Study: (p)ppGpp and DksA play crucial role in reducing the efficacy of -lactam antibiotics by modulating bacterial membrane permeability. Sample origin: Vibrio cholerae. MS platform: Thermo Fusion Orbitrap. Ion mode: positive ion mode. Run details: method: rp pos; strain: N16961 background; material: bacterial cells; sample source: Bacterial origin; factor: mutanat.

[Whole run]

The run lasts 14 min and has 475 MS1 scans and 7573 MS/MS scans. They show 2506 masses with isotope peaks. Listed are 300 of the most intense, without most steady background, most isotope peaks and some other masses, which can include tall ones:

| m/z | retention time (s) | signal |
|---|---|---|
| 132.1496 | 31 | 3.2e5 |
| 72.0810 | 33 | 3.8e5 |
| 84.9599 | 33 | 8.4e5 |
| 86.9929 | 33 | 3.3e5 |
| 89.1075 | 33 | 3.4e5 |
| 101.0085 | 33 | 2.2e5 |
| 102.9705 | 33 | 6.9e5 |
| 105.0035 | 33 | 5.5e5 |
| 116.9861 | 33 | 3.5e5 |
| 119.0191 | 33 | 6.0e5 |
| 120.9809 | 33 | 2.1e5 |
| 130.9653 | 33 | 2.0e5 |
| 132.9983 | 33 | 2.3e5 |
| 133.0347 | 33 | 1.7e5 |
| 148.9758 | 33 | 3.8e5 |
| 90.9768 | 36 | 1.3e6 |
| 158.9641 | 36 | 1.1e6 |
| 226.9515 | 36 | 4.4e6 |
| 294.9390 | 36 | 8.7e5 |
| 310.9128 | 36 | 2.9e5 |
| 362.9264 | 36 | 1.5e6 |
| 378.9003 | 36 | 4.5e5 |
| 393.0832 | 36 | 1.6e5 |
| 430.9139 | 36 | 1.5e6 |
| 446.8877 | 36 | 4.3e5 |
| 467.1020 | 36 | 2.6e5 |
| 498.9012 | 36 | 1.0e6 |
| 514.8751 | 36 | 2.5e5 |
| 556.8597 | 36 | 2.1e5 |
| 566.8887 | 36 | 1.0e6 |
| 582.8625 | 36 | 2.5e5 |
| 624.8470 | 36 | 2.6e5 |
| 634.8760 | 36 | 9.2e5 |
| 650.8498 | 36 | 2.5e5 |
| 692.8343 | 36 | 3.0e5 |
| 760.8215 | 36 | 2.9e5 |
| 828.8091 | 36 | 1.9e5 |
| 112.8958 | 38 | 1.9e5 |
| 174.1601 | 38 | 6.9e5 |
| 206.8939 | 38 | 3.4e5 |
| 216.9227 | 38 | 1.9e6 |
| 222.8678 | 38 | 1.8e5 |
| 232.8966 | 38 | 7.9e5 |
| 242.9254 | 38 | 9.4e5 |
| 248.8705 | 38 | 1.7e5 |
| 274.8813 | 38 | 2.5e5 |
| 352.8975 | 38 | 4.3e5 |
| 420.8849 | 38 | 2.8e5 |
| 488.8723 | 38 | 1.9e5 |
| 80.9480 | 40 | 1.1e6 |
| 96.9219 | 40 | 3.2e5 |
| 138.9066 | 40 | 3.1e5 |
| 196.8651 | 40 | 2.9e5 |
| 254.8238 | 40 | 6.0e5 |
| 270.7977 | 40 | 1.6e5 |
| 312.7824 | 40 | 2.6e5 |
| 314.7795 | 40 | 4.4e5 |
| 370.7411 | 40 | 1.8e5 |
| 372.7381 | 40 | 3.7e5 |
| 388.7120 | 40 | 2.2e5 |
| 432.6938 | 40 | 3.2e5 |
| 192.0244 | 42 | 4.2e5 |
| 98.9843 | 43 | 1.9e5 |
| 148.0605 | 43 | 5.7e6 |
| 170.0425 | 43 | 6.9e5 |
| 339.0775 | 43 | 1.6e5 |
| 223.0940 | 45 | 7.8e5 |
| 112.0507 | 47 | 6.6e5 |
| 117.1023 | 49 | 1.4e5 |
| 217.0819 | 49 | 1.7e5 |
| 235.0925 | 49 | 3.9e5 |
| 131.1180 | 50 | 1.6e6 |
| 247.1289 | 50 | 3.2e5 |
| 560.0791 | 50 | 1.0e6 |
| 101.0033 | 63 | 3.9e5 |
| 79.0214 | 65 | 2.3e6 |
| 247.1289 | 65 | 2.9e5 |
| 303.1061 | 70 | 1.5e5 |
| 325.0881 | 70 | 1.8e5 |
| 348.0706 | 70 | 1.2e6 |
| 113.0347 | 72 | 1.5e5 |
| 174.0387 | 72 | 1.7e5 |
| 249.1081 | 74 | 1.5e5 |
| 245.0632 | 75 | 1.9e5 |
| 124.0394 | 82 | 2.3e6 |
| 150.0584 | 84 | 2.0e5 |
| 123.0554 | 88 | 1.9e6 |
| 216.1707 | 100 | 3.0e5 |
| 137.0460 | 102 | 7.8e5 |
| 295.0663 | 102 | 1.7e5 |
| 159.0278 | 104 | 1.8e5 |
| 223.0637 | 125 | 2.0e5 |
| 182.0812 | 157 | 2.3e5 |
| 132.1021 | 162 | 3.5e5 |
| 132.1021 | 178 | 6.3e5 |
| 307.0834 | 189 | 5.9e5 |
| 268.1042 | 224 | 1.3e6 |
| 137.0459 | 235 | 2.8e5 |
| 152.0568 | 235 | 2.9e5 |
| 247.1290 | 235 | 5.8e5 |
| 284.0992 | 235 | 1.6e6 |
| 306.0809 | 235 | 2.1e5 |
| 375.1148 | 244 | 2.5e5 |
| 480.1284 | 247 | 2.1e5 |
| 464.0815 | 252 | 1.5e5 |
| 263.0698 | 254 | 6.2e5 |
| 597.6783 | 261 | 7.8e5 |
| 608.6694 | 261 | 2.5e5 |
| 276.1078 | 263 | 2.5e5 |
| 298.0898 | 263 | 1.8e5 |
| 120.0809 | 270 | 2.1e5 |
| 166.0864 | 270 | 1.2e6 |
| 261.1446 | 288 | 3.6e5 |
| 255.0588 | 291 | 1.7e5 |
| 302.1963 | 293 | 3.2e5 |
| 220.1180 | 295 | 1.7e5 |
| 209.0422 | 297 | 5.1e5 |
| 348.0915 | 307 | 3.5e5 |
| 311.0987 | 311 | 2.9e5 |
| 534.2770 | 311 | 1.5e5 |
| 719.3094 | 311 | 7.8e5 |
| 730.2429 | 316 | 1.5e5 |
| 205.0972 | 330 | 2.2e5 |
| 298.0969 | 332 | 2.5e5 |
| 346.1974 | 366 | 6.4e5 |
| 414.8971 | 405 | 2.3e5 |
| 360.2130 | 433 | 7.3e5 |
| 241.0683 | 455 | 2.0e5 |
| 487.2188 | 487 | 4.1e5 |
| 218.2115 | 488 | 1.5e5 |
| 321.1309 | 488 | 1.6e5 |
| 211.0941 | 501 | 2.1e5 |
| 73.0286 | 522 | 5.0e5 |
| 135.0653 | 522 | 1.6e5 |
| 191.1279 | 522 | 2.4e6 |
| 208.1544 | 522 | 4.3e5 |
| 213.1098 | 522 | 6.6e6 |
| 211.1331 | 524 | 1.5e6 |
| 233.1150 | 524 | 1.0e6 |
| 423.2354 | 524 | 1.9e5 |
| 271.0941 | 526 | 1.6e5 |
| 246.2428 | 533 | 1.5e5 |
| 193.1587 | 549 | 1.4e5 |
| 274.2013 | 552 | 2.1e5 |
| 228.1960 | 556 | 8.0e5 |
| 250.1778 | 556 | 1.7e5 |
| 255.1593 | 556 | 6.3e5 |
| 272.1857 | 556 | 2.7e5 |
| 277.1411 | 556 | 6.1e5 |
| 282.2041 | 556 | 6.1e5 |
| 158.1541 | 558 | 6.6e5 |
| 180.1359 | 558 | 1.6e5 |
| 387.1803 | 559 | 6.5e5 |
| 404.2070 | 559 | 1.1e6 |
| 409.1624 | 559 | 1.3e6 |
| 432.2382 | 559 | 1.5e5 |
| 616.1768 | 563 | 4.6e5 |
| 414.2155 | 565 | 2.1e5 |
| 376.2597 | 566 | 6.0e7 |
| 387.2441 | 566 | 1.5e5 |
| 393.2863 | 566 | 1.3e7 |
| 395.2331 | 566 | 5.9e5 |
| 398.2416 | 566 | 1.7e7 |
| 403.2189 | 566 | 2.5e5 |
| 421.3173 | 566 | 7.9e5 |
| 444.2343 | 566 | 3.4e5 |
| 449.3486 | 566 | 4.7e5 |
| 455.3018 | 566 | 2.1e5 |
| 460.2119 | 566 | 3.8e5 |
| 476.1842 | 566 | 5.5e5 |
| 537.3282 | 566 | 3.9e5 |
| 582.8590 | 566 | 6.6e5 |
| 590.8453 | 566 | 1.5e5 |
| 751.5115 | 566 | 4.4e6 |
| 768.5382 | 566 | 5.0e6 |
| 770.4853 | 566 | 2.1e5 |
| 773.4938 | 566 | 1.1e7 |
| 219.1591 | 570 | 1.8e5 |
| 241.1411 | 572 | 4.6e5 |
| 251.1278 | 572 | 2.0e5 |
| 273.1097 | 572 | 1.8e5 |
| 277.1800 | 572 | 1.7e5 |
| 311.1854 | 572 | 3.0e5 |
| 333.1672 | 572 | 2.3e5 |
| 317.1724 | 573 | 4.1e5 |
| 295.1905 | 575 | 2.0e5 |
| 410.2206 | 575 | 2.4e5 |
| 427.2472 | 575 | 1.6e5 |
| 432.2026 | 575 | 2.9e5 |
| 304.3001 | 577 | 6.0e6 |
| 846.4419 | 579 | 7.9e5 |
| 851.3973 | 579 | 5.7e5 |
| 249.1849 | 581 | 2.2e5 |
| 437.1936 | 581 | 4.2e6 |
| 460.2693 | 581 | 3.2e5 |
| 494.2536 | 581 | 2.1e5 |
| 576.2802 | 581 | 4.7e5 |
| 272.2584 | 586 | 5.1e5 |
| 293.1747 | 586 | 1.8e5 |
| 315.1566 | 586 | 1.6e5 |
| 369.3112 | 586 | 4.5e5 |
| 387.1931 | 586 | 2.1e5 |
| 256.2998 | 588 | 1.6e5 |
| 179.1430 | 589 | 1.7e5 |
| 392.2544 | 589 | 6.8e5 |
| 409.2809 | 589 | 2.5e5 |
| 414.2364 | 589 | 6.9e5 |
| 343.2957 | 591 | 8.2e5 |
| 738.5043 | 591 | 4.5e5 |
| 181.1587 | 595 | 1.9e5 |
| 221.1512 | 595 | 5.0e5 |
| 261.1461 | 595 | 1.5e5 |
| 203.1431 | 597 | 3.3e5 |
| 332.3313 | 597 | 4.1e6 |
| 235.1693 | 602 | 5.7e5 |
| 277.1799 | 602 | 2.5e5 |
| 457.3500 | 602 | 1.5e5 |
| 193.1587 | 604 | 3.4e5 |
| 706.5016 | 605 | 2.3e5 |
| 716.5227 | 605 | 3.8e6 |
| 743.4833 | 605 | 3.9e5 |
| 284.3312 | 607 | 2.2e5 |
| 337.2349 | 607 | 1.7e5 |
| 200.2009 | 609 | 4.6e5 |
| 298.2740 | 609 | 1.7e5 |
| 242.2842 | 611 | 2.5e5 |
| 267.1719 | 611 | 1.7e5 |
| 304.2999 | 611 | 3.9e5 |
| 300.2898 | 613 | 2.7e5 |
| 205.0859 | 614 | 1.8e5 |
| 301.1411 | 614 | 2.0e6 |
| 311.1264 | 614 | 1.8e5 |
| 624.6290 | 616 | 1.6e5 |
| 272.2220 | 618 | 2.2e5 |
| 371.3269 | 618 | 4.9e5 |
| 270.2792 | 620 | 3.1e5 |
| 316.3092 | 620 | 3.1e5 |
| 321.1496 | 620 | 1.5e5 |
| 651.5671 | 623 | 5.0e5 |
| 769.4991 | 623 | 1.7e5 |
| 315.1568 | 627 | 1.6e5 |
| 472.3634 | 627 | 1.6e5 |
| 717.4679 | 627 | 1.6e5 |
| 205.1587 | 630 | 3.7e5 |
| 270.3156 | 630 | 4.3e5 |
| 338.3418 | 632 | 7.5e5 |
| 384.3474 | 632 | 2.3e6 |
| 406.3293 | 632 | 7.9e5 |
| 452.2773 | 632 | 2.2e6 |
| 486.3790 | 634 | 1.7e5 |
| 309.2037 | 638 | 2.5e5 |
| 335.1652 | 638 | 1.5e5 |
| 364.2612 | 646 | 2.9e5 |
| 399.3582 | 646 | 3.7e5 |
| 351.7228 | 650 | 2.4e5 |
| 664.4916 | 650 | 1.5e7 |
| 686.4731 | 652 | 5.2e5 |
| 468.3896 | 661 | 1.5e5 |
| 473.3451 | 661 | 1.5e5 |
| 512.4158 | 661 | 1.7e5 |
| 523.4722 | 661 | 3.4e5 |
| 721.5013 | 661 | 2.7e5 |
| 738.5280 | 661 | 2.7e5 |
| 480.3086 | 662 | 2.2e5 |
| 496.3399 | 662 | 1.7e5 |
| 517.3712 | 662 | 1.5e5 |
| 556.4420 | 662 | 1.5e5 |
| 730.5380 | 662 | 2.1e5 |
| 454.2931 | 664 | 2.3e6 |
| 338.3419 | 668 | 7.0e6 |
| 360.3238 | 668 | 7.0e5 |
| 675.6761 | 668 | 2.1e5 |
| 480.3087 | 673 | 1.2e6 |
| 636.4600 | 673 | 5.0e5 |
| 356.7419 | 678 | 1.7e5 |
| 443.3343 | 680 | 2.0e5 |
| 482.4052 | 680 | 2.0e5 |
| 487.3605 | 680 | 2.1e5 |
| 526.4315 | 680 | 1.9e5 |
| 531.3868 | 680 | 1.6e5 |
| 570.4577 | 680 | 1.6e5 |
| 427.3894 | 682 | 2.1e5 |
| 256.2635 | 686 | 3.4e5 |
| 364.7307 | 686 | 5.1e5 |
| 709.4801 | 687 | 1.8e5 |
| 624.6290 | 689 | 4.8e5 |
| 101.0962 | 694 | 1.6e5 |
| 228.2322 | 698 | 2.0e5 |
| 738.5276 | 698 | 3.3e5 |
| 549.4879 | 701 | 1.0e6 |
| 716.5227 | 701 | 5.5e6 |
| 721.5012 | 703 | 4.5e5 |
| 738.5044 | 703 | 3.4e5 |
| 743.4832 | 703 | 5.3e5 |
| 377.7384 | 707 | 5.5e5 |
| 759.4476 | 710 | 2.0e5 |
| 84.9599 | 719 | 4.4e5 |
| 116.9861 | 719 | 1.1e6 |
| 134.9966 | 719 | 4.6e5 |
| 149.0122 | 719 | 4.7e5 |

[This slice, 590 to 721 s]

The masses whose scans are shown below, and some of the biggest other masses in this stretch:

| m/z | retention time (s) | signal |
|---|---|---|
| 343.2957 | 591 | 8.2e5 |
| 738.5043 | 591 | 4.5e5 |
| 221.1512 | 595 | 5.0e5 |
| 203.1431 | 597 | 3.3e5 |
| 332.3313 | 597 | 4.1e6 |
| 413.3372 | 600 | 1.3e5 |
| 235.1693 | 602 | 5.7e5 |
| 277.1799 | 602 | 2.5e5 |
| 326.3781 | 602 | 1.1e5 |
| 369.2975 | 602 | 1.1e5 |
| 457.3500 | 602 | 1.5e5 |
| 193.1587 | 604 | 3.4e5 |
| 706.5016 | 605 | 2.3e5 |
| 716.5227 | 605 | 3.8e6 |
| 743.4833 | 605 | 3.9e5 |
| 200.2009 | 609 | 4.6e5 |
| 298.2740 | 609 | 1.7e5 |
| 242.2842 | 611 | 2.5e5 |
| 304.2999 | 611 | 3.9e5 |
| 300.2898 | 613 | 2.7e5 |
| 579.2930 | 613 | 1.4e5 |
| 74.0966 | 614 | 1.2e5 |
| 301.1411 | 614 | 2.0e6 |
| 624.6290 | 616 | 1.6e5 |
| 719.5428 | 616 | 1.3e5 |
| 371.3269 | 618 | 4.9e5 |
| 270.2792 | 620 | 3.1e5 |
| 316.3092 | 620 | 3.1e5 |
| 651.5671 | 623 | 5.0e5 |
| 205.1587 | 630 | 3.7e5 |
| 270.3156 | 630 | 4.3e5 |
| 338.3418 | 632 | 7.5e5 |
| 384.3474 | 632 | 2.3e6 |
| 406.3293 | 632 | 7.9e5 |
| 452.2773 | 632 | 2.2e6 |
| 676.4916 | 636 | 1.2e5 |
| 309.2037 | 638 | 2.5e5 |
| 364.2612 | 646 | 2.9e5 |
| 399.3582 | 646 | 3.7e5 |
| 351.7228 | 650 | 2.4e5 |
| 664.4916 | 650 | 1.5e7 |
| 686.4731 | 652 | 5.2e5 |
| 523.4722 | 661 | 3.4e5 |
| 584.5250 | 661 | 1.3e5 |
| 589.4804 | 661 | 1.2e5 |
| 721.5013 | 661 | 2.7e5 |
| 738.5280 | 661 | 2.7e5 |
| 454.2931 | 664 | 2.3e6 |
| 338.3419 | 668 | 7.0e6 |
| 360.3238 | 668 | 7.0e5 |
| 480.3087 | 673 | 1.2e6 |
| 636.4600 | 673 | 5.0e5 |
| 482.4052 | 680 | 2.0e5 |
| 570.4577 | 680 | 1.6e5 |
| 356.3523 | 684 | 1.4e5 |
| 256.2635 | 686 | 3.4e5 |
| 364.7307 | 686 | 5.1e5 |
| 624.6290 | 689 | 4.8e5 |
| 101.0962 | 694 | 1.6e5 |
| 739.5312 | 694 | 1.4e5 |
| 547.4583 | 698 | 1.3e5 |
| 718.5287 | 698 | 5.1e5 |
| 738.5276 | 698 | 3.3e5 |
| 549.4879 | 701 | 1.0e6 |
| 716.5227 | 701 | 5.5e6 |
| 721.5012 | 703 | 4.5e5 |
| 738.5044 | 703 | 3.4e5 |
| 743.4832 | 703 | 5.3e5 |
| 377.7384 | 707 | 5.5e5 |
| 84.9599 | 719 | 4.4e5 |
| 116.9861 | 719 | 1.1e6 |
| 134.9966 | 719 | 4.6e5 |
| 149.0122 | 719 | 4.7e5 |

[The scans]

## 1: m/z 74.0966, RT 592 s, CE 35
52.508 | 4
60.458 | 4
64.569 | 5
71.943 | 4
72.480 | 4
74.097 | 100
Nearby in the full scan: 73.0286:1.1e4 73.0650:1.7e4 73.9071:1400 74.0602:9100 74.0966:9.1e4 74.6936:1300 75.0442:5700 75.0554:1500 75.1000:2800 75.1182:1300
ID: The ion is C4H12N+. Possibly formed in the source.

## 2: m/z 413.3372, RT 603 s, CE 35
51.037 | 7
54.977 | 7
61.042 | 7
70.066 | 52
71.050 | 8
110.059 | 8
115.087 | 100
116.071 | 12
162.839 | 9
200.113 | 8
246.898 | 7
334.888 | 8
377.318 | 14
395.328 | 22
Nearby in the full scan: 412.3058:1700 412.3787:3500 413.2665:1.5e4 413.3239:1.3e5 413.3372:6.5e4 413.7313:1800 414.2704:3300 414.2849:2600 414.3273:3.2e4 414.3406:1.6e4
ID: C23H45N2O4+; most likely C23H44N2O4 as [M+H]+. No structure assigned.
Peak formulas, by exact mass: 70.066 = C4H8N+; 71.050 = C4H7O+; 115.087 = C5H11N2O+; 116.071 = C5H10NO2+; 377.318 = C23H41N2O2+ (loss of 2 H2O); 395.328 = C23H43N2O3+ (loss of H2O)

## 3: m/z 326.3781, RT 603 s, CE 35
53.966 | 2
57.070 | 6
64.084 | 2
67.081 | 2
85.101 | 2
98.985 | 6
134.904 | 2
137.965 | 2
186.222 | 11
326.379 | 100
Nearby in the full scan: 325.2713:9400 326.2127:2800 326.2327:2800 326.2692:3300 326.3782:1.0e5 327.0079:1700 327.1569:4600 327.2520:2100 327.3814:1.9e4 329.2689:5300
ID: [M]+ of C22H48N; a weak lead is Didecyl-dimethylammonium, CCCCCCCCCC[N+](C)(C)CCCCCCCCCC or something close to it. Likely class: Organonitrogen compounds. This scan alone may not settle the call.
Candidates for C22H48N [M]+, with the chance of each: Didecyl-dimethylammonium, CCCCCCCCCC[N+](C)(C)CCCCCCCCCC: 43%; none of these: 57%
Peak formulas, by exact mass: 57.070 = C4H9+; 85.101 = C6H13+; 186.222 = C12H28N+; 326.379 = C22H48N+ (precursor)

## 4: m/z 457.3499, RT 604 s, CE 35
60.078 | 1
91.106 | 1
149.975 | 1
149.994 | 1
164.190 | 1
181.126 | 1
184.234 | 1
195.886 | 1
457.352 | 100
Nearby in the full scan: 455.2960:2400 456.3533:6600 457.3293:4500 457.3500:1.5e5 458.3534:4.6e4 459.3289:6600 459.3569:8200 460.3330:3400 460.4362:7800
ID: The ion is C24H50NaO6+. Another ion of the same compound would help confirm this.

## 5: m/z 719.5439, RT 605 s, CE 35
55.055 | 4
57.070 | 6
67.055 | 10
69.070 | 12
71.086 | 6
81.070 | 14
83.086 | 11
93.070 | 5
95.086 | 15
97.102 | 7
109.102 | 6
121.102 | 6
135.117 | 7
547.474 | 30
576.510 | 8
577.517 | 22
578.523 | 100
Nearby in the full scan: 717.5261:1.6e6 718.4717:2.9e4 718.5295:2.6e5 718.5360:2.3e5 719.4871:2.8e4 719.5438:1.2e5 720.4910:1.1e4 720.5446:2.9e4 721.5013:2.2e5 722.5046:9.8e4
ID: Small ions: 135.117 C10H15+, 121.102 C9H13+, 109.102 C8H13+, 97.102 C7H13+, 95.086 C7H11+, 83.086 C6H11+, 81.070 C6H9+, 71.086 C5H11+, 69.070 C5H9+, 67.055 C5H7+, 57.070 C4H9+.

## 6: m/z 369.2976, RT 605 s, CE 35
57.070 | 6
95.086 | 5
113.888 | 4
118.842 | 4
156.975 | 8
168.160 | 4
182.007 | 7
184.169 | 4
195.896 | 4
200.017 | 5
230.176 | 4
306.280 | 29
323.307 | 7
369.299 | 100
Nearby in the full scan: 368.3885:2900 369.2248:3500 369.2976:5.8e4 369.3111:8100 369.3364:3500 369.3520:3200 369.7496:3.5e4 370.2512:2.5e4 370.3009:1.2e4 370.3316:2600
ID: The ion is C20H42NaO4+. Another ion of the same compound would help confirm this. The spectrum may be mixed.

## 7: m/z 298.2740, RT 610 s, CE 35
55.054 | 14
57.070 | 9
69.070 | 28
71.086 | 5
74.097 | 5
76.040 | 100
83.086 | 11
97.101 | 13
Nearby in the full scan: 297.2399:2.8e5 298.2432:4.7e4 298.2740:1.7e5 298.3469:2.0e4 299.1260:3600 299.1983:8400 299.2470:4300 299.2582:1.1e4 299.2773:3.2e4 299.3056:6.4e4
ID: C18H36NO2+; most likely C18H35NO2 as [M+H]+. No structure assigned.
Peak formulas, by exact mass: 55.054 = C4H7+; 57.070 = C4H9+; 69.070 = C5H9+; 71.086 = C5H11+; 74.097 = C4H12N+; 76.040 = C2H6NO2+; 83.086 = C6H11+; 97.101 = C7H13+

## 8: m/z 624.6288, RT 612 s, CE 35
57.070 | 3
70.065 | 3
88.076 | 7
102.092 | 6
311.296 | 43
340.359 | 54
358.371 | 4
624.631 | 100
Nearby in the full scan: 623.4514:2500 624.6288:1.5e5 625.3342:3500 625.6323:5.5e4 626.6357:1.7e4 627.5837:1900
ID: [M+H]+ of C40H81NO3; a weak lead is 2-[2-hydroxyethyl(octadecyl)amino]ethyl octadecanoate, CCCCCCCCCCCCCCCCCCN(CCO)CCOC(=O)CCCCCCCCCCCCCCCCC or something close to it. Likely class: Fatty Acyls.
Peak formulas, by exact mass: 57.070 = C4H9+; 70.065 = C4H8N+; 88.076 = C4H10NO+; 102.092 = C5H12NO+; 311.296 = C20H39O2+; 340.359 = C22H46NO+; 358.371 = C22H48NO2+; 624.631 = C40H82NO3+ (precursor)

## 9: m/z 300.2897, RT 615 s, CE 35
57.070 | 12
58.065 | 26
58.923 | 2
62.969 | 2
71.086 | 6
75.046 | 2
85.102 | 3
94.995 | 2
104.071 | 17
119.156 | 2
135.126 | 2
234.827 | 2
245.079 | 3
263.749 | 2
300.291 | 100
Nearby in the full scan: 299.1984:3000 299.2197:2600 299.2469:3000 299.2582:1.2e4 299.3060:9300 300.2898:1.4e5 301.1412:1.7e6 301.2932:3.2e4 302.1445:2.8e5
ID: The ion is C18H38NO2+.
Candidates, with the chance of each: laurcetium, CCCCCCCCCCCC[N+](C)(C)CC(=O)OCC as [M]+: 6%; carboxymethyl-dimethyl-tetradecylazanium, CCCCCCCCCCCCCC[N+](C)(C)CC(=O)O as [M+H]+: 4%; none of these: 90%
Peak formulas, by exact mass: 57.070 = C4H9+; 58.065 = C3H8N+; 71.086 = C5H11+; 85.102 = C6H13+; 104.071 = C4H10NO2+; 300.291 = C18H38NO2+ (precursor)

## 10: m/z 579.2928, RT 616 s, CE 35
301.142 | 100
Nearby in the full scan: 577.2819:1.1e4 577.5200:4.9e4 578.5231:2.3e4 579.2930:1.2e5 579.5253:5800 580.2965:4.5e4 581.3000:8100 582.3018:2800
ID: The ion is C32H44NaO8+.
Peak formulas, by exact mass: 301.142 = C16H22NaO4+

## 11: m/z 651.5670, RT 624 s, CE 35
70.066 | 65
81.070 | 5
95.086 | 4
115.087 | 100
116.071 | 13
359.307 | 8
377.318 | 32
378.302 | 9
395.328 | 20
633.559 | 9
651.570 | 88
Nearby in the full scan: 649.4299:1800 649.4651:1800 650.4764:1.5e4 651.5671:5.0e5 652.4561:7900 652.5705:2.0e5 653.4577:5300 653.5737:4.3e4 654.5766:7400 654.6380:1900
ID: C39H75N2O5+; most likely C39H74N2O5 as [M+H]+. No structure assigned. Likely class: Carboxylic acids and derivatives.
Candidates for C39H74N2O5 [M+H]+, with the chance of each: CCCCCCC=CCCCCCCCC(CC(=O)NC(CCCN)C(=O)O)OC(=O)CCCCCCCCCCCCCCC (in silico): 13%; CCCCCCCCC=CC(CCCCCCC(=O)NC(CCCN)C(=O)O)OC(=O)CCCCCCCCCCCCCCC: 6%; none of these: 81%
Peak formulas, by exact mass: 70.066 = C4H8N+; 81.070 = C6H9+; 95.086 = C7H11+; 115.087 = C5H11N2O+; 116.071 = C5H10NO2+; 377.318 = C23H41N2O2+; 378.302 = C23H40NO3+; 395.328 = C23H43N2O3+; 633.559 = C39H73N2O4+ (loss of H2O); 651.570 = C39H75N2O5+ (precursor)

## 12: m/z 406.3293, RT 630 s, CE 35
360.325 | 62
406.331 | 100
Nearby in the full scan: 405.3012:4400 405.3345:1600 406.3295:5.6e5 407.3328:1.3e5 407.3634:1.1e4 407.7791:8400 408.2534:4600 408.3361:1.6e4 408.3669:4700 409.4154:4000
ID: The ion is C23H45NNaO3+.
Candidates for C23H45NO3 [M+Na]+, with the chance of each: Serinolamide A, CCCCCCCCCCCCCC=CCCC(=O)N(C)C(CO)COC: 15%; 11-(dodecanoylamino)undecanoic acid, CCCCCCCCCCCC(=O)NCCCCCCCCCCC(=O)O: 3%; none of these: 82%
Peak formulas, by exact mass: 360.325 = C22H43NNaO+ (loss of CH2O2); 406.331 = C23H45NNaO3+ (precursor)

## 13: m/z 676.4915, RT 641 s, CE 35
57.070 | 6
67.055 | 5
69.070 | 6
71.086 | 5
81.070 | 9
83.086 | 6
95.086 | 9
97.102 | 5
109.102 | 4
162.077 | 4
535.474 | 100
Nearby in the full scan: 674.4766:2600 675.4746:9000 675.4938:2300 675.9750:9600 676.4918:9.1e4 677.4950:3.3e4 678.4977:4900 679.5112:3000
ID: [M+H]+ of PE 31:1, C36H70NO8P (rule-based lipid annotation).
Peak formulas, by exact mass: 57.070 = C4H9+; 67.055 = C5H7+; 69.070 = C5H9+; 71.086 = C5H11+; 81.070 = C6H9+; 83.086 = C6H11+; 95.086 = C7H11+; 97.102 = C7H13+; 109.102 = C8H13+; 162.077 = C6H12NO4+; 535.474 = C34H63O4+

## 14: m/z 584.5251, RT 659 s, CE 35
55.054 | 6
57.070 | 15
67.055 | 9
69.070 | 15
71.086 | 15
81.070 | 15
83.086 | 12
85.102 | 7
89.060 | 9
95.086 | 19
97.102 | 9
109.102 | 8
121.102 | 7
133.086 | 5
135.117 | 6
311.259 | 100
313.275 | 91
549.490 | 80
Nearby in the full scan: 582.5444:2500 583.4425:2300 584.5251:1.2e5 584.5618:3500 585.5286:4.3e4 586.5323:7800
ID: Fragments are those of a diacylglycerol. Mass fits DG 16:0_16:1, C35H66O5, as [M+NH4]+.
Peak formulas, by exact mass: 55.054 = C4H7+; 57.070 = C4H9+; 67.055 = C5H7+; 69.070 = C5H9+; 71.086 = C5H11+; 81.070 = C6H9+; 83.086 = C6H11+; 85.102 = C6H13+; 95.086 = C7H11+; 97.102 = C7H13+; 109.102 = C8H13+; 121.102 = C9H13+; 135.117 = C10H15+; 311.259 = C19H35O3+; 313.275 = C19H37O3+; 549.490 = C35H65O4+ (loss of H2O + NH3)

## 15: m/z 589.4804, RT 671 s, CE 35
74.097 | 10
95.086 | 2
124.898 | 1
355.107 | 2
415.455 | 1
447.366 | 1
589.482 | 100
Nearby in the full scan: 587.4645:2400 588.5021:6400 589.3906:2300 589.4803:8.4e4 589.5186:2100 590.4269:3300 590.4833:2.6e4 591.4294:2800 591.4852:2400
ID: This mass peaks at the same time as that of scan 14, and together they fit one molecule, C35H66O5, as [M+NH4]+ there and [M+Na]+ here. The ion is then C35H66NaO5+.

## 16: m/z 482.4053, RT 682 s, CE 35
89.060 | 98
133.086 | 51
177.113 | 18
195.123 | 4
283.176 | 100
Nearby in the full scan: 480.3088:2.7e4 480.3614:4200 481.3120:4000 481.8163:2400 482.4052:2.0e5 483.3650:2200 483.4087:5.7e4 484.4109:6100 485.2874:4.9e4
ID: C25H56NO7+; most likely C25H52O7 as [M+NH4]+. No structure assigned. Likely class: Organooxygen compounds.
Candidates for C25H52O7 [M+NH4]+, with the chance of each: CCCCCCCCCCCCCOCCOCCOCCOCCOCCOCCO: 28%; CCCCCCCCCCCC(C)OCCOCCOCCOCCOCCOCCO (in silico): 6%; none of these: 66%
Peak formulas, by exact mass: 195.123 = C8H19O5+; 283.176 = C12H27O7+

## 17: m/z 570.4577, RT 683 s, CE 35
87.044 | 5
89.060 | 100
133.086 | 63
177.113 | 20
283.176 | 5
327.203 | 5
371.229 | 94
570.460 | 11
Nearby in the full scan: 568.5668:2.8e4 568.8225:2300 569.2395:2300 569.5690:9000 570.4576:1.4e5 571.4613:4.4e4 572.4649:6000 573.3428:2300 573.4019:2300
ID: C29H64NO9+; most likely C29H60O9 as [M+NH4]+. No structure assigned. Likely class: Organooxygen compounds.
Candidates for C29H60O9 [M+NH4]+, with the chance of each: CCCCCCCCCCCC(C)OCCOCCOCCOCCOCCOCCOCCOCCO: 26%; CCCCCCCCCCCCCOCCOCCOCCOCCOCCOCCOCCOCCO: 14%; CCCCCCCCCCC(CC)OCCOCCOCCOCCOCCOCCOCCOCCO (in silico): 4%; CCCCCCC(CCCCCC)OCCOCCOCCOCCOCCOCCOCCOCCO (in silico): 3%; none of these: 53%
Peak formulas, by exact mass: 87.044 = C4H7O2+; 89.060 = C4H9O2+; 133.086 = C6H13O3+; 177.113 = C8H17O4+; 283.176 = C12H27O7+; 327.203 = C14H31O8+; 371.229 = C16H35O9+; 570.460 = C29H64NO9+ (precursor)

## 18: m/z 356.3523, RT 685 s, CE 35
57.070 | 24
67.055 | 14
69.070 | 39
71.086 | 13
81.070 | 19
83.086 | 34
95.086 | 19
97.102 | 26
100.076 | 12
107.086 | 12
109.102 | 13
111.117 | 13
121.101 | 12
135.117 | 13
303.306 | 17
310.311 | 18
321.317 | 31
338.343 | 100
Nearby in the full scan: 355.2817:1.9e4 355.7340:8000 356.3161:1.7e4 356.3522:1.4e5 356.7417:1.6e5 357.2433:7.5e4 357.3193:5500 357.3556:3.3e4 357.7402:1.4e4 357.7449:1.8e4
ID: C22H46NO2+; most likely C22H45NO2 as [M+H]+. No structure assigned. Likely class: Fatty Acyls.
Peak formulas, by exact mass: 57.070 = C4H9+; 67.055 = C5H7+; 69.070 = C5H9+; 71.086 = C5H11+; 81.070 = C6H9+; 83.086 = C6H11+; 95.086 = C7H11+; 97.102 = C7H13+; 100.076 = C5H10NO+; 107.086 = C8H11+; 109.102 = C8H13+; 111.117 = C8H15+; 121.101 = C9H13+; 135.117 = C10H15+; 303.306 = C22H39+ (loss of 2 H2O + NH3); 310.311 = C20H40NO+ (loss of C2H6O); 321.317 = C22H41O+ (loss of H2O + NH3); 338.343 = C22H44NO+ (loss of H2O)

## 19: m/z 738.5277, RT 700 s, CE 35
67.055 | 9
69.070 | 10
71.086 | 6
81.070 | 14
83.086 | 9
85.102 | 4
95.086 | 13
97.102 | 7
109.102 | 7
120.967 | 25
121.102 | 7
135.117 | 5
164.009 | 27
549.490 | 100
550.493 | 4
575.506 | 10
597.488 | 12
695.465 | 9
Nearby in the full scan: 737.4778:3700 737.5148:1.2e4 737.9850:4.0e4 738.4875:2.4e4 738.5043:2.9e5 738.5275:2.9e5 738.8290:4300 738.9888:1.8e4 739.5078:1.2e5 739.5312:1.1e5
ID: C38H77NO10P+; most likely C38H73O10P as [M+NH4]+. No structure assigned. Likely class: Glycerophospholipids.
Peak formulas, by exact mass: 67.055 = C5H7+; 69.070 = C5H9+; 71.086 = C5H11+; 81.070 = C6H9+; 83.086 = C6H11+; 85.102 = C6H13+; 95.086 = C7H11+; 97.102 = C7H13+; 109.102 = C8H13+; 121.102 = C9H13+; 135.117 = C10H15+; 549.490 = C35H65O4+; 575.506 = C37H67O4+; 597.488 = C32H70O7P+

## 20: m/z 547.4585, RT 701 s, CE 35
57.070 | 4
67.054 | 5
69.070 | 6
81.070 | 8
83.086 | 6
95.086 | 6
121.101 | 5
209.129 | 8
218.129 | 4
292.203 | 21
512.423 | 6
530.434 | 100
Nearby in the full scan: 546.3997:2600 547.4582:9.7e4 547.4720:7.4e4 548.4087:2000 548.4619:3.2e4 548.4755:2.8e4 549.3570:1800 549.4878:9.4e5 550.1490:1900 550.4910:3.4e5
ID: Best ion formula, uncertain: C32H59N4O3+.
Peak formulas, by exact mass: 57.070 = C4H9+; 67.054 = C5H7+; 69.070 = C5H9+; 81.070 = C6H9+; 83.086 = C6H11+; 95.086 = C7H11+; 121.101 = C9H13+; 209.129 = C11H17N2O2+; 218.129 = C12H16N3O+; 292.203 = C16H26N3O2+; 512.423 = C32H54N3O2+ (loss of H2O + NH3); 530.434 = C32H56N3O3+ (loss of NH3)

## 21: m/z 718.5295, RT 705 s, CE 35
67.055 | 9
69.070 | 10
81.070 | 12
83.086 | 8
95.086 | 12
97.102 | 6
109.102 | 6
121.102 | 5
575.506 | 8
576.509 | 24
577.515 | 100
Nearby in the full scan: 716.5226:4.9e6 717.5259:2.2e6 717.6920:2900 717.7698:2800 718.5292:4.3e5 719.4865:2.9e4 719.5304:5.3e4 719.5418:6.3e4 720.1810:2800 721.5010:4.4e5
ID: Small ions: 121.102 C9H13+, 109.102 C8H13+, 97.102 C7H13+, 95.086 C7H11+, 83.086 C6H11+, 81.070 C6H9+, 69.070 C5H9+, 67.055 C5H7+.

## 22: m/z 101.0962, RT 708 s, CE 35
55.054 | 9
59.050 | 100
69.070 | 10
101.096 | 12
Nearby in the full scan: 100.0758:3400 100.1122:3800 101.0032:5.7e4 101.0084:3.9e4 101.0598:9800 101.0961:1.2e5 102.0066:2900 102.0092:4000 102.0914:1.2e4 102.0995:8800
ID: C6H13O+; most likely C6H12O as [M+H]+. No structure assigned. Likely class: Organooxygen compounds.
Peak formulas, by exact mass: 55.054 = C4H7+ (loss of C2H6O); 59.050 = C3H7O+ (loss of C3H6); 69.070 = C5H9+ (loss of CH4O); 101.096 = C6H13O+ (precursor)

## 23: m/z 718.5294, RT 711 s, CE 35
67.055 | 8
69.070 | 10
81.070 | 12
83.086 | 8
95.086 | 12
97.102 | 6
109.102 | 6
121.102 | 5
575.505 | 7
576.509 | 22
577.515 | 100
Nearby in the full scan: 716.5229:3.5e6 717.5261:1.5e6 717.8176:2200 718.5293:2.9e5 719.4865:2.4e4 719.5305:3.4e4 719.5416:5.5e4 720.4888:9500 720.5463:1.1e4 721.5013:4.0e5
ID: Best ion formula, uncertain: C39H75NO8P+. The selected precursor is its M+2 isotope peak.

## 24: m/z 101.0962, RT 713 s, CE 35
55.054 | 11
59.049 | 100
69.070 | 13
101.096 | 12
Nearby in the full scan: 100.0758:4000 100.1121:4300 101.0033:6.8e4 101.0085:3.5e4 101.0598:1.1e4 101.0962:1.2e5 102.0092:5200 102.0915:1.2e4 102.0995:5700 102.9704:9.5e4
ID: C6H13O+; most likely C6H12O as [M+H]+. No structure assigned. Likely class: Organooxygen compounds. The spectrum may be mixed.
Peak formulas, by exact mass: 55.054 = C4H7+ (loss of C2H6O); 59.049 = C3H7O+ (loss of C3H6); 69.070 = C5H9+ (loss of CH4O); 101.096 = C6H13O+ (precursor)

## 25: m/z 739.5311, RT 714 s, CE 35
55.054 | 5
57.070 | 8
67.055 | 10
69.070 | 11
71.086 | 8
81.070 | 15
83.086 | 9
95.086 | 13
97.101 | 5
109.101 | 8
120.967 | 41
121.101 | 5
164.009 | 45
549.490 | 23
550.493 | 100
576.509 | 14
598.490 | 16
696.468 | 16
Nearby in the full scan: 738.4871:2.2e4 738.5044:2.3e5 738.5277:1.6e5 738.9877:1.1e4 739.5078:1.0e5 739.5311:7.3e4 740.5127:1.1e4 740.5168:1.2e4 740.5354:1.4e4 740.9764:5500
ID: The ion is C38H77NO10P+. The selected precursor is its M+1 isotope peak. The spectrum may be mixed.

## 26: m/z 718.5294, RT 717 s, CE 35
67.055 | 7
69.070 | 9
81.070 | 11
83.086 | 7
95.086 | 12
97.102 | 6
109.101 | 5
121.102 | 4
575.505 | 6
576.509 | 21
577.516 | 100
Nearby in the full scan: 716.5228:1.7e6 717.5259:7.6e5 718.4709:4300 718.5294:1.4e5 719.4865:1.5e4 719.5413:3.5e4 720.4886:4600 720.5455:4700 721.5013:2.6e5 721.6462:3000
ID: Small ions: 109.101 C8H13+, 97.102 C7H13+, 95.086 C7H11+, 83.086 C6H11+, 81.070 C6H9+, 69.070 C5H9+, 67.055 C5H7+.

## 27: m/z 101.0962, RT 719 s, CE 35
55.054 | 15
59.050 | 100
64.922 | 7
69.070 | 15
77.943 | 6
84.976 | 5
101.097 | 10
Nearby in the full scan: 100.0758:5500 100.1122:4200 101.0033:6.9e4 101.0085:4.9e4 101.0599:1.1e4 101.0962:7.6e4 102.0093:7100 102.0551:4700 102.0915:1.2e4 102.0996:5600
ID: C6H13O+; most likely C6H12O as [M+H]+. No structure assigned. Likely class: Organooxygen compounds. The spectrum may be mixed.
Peak formulas, by exact mass: 55.054 = C4H7+ (loss of C2H6O); 59.050 = C3H7O+ (loss of C3H6); 69.070 = C5H9+ (loss of CH4O); 101.097 = C6H13O+ (precursor)

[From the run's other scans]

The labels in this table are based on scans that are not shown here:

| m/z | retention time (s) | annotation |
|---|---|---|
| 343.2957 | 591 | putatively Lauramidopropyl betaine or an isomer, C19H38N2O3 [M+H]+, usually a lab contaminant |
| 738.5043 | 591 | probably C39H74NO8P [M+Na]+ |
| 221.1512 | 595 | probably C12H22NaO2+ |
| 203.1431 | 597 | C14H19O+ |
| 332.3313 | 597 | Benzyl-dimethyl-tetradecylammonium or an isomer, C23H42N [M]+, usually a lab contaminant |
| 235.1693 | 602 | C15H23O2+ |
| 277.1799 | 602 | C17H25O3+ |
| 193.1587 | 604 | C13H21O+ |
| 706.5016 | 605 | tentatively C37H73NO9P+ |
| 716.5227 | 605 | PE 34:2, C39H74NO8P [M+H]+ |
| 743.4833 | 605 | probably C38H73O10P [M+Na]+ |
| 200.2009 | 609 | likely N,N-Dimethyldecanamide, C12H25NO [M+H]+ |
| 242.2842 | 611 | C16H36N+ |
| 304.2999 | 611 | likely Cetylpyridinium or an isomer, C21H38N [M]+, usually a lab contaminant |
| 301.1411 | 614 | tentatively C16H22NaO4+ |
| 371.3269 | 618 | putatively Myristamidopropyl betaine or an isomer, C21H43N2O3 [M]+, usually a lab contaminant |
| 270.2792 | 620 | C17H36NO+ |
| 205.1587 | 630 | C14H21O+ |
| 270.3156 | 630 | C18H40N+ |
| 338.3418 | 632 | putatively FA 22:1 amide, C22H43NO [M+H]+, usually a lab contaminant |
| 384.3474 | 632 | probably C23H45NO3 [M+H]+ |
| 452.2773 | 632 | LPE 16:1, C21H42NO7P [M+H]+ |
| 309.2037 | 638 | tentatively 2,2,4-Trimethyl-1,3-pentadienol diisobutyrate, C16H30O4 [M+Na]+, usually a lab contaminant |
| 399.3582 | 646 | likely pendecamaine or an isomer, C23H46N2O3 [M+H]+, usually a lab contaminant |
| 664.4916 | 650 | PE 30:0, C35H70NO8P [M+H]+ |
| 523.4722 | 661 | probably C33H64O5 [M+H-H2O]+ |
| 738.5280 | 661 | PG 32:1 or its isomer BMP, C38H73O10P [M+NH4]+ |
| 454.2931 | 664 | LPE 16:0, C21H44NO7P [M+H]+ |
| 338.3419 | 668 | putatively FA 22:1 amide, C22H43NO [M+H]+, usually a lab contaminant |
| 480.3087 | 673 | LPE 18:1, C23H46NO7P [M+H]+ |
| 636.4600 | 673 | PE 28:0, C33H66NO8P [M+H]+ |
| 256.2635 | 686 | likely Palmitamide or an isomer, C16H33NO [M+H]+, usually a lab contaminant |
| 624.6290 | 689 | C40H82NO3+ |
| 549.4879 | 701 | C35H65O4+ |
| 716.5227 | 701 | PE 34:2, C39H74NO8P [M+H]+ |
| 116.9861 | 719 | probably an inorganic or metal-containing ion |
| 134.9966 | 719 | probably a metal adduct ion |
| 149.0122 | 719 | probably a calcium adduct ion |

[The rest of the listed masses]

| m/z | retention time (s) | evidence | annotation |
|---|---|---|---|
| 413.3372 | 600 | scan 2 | probably C23H44N2O4 [M+H]+ |
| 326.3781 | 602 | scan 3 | tentatively Didecyl-dimethylammonium or an isomer, C22H48N [M]+, usually a lab contaminant |
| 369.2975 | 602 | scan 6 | probably C20H42NaO4+ (the spectrum may be mixed), in a PEG-type series, so probably a contaminant |
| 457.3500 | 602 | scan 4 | probably C24H50NaO6+, in a PEG-type series, so probably a contaminant |
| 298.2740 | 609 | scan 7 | probably C18H35NO2 [M+H]+ |
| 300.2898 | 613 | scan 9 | C18H38NO2+ |
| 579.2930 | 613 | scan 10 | C32H44NaO8+ |
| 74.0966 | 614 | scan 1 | probably C4H12N+ |
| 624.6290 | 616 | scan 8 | tentatively 2-[2-hydroxyethyl(octadecyl)amino]ethyl octadecanoate or an isomer, C40H81NO3 [M+H]+, usually a lab contaminant |
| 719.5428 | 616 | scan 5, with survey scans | probably an isotope peak of 718.5372 |
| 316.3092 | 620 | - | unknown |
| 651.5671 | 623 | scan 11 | probably C39H74N2O5 [M+H]+ |
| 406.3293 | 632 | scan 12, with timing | probably [M+Na]+ of the molecule that gives 384.3474 (C23H45NO3) |
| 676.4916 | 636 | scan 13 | PE 31:1, C36H70NO8P [M+H]+ |
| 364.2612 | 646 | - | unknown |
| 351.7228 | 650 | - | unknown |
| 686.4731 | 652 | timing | probably [M+Na]+ of the molecule that gives 664.4916 (PE 30:0) |
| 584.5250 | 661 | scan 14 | DG 16:0_16:1, C35H66O5 [M+NH4]+ |
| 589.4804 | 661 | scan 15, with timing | probably [M+Na]+ of the molecule that gives 584.5250 (DG 16:0_16:1) |
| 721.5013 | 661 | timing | probably [M+H]+ of the molecule that gives 738.5280 (PG 32:1 or its isomer BMP) |
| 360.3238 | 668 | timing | probably [M+Na]+ of the molecule that gives 338.3419 (putatively FA 22:1 amide), usually a lab contaminant |
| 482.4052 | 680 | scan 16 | probably C25H52O7 [M+NH4]+, in a PEG-type series, so probably a contaminant |
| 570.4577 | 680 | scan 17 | probably C29H60O9 [M+NH4]+, in a PEG-type series, so probably a contaminant |
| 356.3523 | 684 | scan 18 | probably C22H45NO2 [M+H]+ |
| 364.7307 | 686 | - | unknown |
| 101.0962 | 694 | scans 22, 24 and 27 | probably C6H12O [M+H]+ |
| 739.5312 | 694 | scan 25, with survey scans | probably an isotope peak of 738.5276 |
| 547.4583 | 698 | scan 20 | tentatively C32H59N4O3+ |
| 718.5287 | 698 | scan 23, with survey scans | probably an isotope peak of 716.5227 |
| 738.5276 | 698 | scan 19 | probably C38H73O10P [M+NH4]+ |
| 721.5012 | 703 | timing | probably [M+H]+ of the molecule that gives 738.5276 (C38H73O10P) |
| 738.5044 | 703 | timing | probably [M+Na]+ of the molecule that gives 716.5227 (PE 34:2) |
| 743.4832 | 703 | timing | probably [M+Na]+ of the molecule that gives 738.5276 (C38H73O10P) |
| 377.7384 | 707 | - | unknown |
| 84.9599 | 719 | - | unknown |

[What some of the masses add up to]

- At 632 s, 2 masses probably come from one molecule, C23H45NO3: 384.3474 [M+H]+ and 406.3293 [M+Na]+.
- At 650 s, 2 masses probably come from one molecule, PE 30:0 (C35H70NO8P): 664.4916 [M+H]+ and 686.4731 [M+Na]+.
- At 661 s, 2 masses probably come from one molecule, DG 16:0_16:1 (C35H66O5): 584.5250 [M+NH4]+ and 589.4804 [M+Na]+.
- At 661 s, 2 masses probably come from one molecule, PG 32:1 or its isomer BMP (C38H73O10P): 738.5280 [M+NH4]+ and 721.5013 [M+H]+.
- At 668 s, 2 masses probably come from one molecule, putatively FA 22:1 amide (C22H43NO), usually a lab contaminant: 338.3419 [M+H]+ and 360.3238 [M+Na]+.
- At 698 s, 3 masses probably come from one molecule, C38H73O10P: 738.5276 [M+NH4]+, 721.5012 [M+H]+ and 743.4832 [M+Na]+.
- At 701 s, 2 masses probably come from one molecule, PE 34:2 (C39H74NO8P): 716.5227 [M+H]+ and 738.5044 [M+Na]+.